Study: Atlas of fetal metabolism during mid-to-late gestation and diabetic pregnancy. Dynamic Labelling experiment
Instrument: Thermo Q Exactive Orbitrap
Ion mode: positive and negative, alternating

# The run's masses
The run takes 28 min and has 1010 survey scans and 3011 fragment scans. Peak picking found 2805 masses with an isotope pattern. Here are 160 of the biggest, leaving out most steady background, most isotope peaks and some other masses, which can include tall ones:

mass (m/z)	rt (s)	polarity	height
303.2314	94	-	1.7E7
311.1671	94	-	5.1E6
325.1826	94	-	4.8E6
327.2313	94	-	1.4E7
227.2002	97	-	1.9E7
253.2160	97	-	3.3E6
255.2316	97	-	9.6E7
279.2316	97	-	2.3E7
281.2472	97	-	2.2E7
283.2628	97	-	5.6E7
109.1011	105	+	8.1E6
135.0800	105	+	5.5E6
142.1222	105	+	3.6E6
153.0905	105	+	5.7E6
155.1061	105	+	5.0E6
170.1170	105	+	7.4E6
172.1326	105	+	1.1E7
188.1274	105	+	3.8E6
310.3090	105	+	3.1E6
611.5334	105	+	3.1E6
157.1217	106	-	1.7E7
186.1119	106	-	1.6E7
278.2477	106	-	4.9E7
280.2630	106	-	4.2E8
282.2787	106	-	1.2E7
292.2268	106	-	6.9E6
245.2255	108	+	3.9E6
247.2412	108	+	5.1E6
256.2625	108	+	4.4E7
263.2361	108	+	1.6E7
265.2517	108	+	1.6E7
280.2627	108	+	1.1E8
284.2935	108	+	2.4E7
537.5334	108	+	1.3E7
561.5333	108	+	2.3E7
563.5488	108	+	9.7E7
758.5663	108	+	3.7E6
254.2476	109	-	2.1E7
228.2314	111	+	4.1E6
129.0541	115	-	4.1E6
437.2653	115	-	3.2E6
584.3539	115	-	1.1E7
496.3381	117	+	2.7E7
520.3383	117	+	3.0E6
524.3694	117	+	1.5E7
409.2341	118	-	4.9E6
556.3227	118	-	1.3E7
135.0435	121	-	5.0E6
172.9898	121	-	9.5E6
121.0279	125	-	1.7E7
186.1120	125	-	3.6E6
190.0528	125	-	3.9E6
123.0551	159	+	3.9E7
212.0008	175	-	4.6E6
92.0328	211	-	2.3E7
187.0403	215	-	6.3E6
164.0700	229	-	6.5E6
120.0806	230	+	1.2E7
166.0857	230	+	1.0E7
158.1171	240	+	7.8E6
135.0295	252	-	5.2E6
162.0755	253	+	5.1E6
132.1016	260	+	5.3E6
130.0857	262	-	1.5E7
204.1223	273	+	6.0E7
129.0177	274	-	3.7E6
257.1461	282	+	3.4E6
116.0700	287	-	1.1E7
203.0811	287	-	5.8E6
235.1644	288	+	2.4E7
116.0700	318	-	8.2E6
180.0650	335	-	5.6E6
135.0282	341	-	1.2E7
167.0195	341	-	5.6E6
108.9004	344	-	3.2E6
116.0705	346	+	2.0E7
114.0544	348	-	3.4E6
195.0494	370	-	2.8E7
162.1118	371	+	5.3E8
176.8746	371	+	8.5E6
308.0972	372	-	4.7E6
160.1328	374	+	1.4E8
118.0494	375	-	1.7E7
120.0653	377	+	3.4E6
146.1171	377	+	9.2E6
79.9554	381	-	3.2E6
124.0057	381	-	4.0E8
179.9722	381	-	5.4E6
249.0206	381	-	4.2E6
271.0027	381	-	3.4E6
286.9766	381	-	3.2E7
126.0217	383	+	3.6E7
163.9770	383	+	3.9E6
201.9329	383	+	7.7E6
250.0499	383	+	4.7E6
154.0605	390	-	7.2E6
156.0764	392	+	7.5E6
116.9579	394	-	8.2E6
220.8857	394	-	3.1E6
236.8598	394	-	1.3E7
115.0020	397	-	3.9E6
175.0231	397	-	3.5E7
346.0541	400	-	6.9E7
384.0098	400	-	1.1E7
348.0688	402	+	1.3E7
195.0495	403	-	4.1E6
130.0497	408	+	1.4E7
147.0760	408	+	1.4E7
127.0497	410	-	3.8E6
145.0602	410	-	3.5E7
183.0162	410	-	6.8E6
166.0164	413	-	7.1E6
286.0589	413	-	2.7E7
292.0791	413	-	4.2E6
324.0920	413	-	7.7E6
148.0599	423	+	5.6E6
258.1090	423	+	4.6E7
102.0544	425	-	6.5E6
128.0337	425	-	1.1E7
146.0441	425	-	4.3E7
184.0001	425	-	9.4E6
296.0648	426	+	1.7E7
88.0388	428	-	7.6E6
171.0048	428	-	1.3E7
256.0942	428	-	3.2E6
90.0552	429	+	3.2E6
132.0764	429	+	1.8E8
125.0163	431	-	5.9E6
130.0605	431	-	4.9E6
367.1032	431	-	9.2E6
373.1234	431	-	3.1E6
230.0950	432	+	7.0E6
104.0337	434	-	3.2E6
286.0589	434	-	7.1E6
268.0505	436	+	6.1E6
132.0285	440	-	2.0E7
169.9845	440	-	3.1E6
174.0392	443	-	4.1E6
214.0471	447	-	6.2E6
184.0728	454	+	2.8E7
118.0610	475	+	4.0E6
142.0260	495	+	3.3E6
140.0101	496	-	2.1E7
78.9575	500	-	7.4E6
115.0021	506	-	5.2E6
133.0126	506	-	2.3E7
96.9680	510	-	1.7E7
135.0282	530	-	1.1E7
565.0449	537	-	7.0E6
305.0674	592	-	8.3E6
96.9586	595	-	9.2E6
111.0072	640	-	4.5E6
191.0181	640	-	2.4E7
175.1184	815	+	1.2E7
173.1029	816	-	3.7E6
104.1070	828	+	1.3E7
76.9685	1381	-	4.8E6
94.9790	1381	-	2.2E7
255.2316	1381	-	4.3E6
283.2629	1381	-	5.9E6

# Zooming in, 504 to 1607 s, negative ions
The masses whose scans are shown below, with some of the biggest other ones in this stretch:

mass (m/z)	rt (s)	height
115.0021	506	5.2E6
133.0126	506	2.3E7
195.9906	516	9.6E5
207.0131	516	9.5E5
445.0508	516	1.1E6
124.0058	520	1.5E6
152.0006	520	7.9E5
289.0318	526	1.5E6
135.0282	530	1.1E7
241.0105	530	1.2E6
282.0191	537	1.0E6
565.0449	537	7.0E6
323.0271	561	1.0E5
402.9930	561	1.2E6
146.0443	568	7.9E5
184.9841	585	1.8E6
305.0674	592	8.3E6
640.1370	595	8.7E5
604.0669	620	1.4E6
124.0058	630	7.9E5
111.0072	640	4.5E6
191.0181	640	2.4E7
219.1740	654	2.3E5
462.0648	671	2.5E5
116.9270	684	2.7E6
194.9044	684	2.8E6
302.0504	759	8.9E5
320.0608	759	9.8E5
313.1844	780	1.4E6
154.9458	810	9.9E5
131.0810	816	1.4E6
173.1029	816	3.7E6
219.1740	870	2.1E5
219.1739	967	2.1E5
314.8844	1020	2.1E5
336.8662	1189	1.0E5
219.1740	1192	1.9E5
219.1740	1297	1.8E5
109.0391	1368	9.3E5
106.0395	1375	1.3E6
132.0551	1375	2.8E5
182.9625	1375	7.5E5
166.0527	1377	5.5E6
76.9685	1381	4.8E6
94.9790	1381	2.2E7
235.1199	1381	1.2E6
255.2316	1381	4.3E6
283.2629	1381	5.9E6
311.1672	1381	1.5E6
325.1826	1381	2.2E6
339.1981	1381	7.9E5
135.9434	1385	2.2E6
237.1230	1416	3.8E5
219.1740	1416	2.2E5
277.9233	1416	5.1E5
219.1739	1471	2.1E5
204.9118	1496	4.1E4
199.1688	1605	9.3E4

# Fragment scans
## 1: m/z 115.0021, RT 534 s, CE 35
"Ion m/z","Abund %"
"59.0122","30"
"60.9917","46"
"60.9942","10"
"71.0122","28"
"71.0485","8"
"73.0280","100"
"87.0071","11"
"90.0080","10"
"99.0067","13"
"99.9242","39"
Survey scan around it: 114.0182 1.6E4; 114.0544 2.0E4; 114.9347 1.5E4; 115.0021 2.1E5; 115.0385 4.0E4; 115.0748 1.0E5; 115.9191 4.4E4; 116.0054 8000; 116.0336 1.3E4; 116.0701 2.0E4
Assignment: Neutral losses: CO to 87.0071, CO2 to 71.0122.

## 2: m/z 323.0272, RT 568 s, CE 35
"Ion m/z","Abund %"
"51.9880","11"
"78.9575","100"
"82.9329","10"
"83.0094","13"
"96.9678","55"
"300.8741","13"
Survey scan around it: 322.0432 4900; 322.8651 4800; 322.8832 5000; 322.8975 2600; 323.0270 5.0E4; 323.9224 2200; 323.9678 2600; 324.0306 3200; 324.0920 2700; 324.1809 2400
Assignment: Tentative composition C9H12N2O9P-. Much of the strong signal is not assigned to this ion.

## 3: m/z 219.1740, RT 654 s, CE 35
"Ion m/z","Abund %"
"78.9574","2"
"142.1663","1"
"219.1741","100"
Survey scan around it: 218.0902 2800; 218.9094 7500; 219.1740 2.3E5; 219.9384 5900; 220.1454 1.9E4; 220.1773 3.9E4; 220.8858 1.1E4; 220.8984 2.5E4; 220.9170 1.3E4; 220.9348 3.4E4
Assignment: Tentative composition C15H23O-. A better scan would help confirm this.

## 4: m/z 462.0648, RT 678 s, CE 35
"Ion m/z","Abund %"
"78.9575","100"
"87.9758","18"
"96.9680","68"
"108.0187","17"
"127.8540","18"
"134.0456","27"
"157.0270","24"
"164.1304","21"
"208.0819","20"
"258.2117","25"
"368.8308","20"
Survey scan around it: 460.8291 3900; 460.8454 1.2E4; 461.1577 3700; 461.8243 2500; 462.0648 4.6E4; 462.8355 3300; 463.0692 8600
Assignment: Tentative composition C14H17N5O11P-. Much of the strong signal is not assigned to this ion.

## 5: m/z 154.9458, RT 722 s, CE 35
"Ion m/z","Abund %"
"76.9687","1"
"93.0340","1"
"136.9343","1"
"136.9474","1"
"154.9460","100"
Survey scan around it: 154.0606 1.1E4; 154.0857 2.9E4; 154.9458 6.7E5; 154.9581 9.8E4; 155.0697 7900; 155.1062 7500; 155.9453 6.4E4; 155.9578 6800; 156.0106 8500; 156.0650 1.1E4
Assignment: Reads as inorganic or metal-containing ion. Estimated probability 0.65.

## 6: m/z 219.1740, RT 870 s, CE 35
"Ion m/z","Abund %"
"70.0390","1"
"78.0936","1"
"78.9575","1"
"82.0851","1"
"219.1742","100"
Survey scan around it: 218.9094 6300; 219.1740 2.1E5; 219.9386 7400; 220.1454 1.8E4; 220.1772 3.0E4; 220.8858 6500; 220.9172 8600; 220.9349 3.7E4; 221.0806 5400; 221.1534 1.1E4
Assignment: Tentative composition C15H23O-.

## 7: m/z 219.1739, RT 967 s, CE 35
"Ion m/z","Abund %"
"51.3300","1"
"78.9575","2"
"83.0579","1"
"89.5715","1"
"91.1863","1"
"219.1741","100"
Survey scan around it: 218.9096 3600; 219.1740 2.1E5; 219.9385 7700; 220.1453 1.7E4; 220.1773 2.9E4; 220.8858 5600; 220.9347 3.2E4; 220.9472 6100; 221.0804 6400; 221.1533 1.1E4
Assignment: Tentative composition C15H23O-. A better scan would help confirm this.

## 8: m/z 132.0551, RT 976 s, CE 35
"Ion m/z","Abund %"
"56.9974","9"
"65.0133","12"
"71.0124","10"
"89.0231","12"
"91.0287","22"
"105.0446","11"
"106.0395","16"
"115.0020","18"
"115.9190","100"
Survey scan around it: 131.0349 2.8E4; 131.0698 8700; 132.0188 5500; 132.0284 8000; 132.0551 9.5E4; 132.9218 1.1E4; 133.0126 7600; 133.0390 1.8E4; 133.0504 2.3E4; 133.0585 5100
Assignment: Neutral losses: HCN to 105.0446. Fragments with one fitting formula: 56.9974 C2HO2-.

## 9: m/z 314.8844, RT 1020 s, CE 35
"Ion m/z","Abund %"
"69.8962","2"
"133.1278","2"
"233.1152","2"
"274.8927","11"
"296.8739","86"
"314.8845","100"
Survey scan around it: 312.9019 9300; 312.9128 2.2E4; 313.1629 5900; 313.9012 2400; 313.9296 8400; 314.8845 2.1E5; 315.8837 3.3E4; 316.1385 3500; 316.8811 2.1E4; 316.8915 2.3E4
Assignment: Reads as inorganic or metal-containing ion. Estimated probability 0.65.

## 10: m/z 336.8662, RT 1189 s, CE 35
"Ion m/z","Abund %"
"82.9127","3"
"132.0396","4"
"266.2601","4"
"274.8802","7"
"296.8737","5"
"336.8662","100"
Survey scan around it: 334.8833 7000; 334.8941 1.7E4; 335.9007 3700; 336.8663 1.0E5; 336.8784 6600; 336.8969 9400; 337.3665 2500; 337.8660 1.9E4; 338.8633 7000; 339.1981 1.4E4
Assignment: Reads as inorganic or metal-containing ion. Estimated probability 0.65.

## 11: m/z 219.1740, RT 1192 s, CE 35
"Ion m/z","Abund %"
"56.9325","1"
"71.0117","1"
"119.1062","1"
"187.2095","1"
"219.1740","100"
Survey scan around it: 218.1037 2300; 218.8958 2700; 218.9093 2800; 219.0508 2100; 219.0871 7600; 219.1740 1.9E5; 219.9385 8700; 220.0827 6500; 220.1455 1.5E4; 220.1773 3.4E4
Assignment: Tentative composition C15H23O-.

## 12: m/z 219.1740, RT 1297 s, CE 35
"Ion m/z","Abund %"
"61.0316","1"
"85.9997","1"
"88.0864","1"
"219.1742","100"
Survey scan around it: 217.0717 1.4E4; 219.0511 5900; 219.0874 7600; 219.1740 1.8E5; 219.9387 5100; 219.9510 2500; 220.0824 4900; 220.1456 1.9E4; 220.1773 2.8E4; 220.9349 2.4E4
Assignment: Tentative composition C15H23O-.

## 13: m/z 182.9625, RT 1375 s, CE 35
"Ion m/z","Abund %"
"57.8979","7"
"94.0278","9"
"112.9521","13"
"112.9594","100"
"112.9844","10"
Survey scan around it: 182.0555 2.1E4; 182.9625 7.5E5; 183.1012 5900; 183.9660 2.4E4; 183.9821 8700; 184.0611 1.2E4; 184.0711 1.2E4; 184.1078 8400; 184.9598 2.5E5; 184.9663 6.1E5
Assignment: Reads as inorganic or metal-containing ion. Estimated probability 0.65.

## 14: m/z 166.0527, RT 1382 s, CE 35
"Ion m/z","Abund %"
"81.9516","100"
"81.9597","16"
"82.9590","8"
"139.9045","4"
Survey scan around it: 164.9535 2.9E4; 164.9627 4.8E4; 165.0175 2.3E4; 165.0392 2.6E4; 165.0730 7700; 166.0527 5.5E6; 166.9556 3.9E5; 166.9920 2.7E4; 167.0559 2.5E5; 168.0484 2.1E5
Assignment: Reads as inorganic or metal-containing ion. Estimated probability 0.80.

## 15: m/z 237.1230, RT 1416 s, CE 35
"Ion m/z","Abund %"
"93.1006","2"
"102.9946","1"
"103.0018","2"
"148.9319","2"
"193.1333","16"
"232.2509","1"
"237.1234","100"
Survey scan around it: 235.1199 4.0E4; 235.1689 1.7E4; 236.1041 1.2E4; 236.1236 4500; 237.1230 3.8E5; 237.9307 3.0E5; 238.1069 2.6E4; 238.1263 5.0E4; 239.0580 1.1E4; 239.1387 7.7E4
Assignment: Neutral losses: CO2 to 193.1333. Tentative composition C12H17N2O3-. A better scan would help confirm this.

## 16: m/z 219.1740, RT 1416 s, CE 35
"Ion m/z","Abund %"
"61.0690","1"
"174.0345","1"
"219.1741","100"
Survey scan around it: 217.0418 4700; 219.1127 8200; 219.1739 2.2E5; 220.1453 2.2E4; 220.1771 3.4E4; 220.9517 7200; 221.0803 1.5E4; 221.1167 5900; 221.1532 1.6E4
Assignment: Tentative composition C15H23O-. A better scan would help confirm this.

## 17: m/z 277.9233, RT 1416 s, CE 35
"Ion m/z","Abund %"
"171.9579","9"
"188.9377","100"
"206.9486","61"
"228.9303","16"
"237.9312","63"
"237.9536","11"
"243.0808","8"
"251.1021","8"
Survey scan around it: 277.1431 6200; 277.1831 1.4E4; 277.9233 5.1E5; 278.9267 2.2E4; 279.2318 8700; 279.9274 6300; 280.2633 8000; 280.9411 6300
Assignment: Reads as inorganic or metal-containing ion. Estimated probability 0.80.

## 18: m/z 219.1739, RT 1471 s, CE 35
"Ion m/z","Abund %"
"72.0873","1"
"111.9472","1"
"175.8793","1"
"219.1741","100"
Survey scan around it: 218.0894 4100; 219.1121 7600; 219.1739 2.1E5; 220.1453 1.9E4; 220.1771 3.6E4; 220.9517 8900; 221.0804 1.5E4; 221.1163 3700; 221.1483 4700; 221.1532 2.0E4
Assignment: Tentative composition C15H23O-.

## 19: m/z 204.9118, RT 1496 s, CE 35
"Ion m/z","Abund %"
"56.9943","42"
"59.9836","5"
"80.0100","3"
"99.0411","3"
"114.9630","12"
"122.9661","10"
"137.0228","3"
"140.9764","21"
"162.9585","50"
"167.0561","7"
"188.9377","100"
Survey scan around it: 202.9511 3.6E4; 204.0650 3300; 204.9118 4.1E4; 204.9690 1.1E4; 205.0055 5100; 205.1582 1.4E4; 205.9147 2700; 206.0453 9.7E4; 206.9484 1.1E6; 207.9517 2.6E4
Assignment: Reads as inorganic or metal-containing ion. Estimated probability 0.80.

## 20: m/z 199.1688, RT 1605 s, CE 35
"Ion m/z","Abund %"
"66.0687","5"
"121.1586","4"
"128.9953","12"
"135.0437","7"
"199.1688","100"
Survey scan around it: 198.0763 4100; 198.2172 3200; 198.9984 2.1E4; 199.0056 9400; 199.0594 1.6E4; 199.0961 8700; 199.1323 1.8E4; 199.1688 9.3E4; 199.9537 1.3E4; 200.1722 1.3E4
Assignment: Tentative composition C12H23O2-.

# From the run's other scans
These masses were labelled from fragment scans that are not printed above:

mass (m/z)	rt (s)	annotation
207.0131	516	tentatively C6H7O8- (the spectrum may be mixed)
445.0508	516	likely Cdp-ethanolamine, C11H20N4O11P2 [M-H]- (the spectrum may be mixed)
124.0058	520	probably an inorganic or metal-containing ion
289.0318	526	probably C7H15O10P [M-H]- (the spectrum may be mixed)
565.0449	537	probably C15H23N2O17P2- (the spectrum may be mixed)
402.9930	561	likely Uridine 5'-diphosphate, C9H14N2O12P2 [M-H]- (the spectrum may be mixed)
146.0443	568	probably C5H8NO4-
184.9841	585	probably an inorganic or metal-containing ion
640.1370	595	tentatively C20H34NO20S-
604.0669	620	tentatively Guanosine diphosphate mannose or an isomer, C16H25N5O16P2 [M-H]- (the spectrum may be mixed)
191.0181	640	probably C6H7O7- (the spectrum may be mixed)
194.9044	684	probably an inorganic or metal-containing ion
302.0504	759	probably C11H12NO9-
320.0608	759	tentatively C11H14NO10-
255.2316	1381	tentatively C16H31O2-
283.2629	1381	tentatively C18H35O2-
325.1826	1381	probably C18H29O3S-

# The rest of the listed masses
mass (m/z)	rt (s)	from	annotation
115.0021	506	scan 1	not assigned
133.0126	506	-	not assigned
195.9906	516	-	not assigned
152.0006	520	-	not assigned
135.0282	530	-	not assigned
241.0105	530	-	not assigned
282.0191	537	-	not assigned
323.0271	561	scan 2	tentatively C9H12N2O9P- (the spectrum may be mixed)
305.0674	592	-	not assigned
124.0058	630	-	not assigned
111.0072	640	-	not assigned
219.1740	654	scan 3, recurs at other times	tentatively C15H23O- (perhaps background, or a peak's tail)
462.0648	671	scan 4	tentatively C14H17N5O11P- (the spectrum may be mixed)
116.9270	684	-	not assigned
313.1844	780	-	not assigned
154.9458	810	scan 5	probably an inorganic or metal-containing ion
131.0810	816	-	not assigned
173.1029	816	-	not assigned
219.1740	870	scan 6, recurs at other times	tentatively C15H23O- (perhaps background, or a peak's tail)
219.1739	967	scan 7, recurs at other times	tentatively C15H23O- (perhaps background, or a peak's tail)
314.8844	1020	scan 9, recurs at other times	probably an inorganic or metal-containing ion (perhaps background, or a peak's tail)
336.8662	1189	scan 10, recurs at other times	probably an inorganic or metal-containing ion (perhaps background, or a peak's tail)
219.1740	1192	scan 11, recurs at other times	tentatively C15H23O- (perhaps background, or a peak's tail)
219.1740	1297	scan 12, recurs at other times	tentatively C15H23O- (perhaps background, or a peak's tail)
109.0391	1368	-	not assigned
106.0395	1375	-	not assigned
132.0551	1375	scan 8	not assigned
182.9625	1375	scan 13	probably an inorganic or metal-containing ion
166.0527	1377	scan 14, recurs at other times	probably an inorganic or metal-containing ion (perhaps background, or a peak's tail)
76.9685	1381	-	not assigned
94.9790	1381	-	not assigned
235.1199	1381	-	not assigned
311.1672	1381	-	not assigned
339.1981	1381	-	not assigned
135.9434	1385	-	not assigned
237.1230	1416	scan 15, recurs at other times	tentatively C12H17N2O3- (perhaps background, or a peak's tail)
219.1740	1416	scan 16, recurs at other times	tentatively C15H23O- (perhaps background, or a peak's tail)
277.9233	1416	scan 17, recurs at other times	probably an inorganic or metal-containing ion (perhaps background, or a peak's tail)
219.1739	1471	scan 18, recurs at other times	tentatively C15H23O- (perhaps background, or a peak's tail)
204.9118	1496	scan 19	probably an inorganic or metal-containing ion
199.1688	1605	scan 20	tentatively C12H23O2-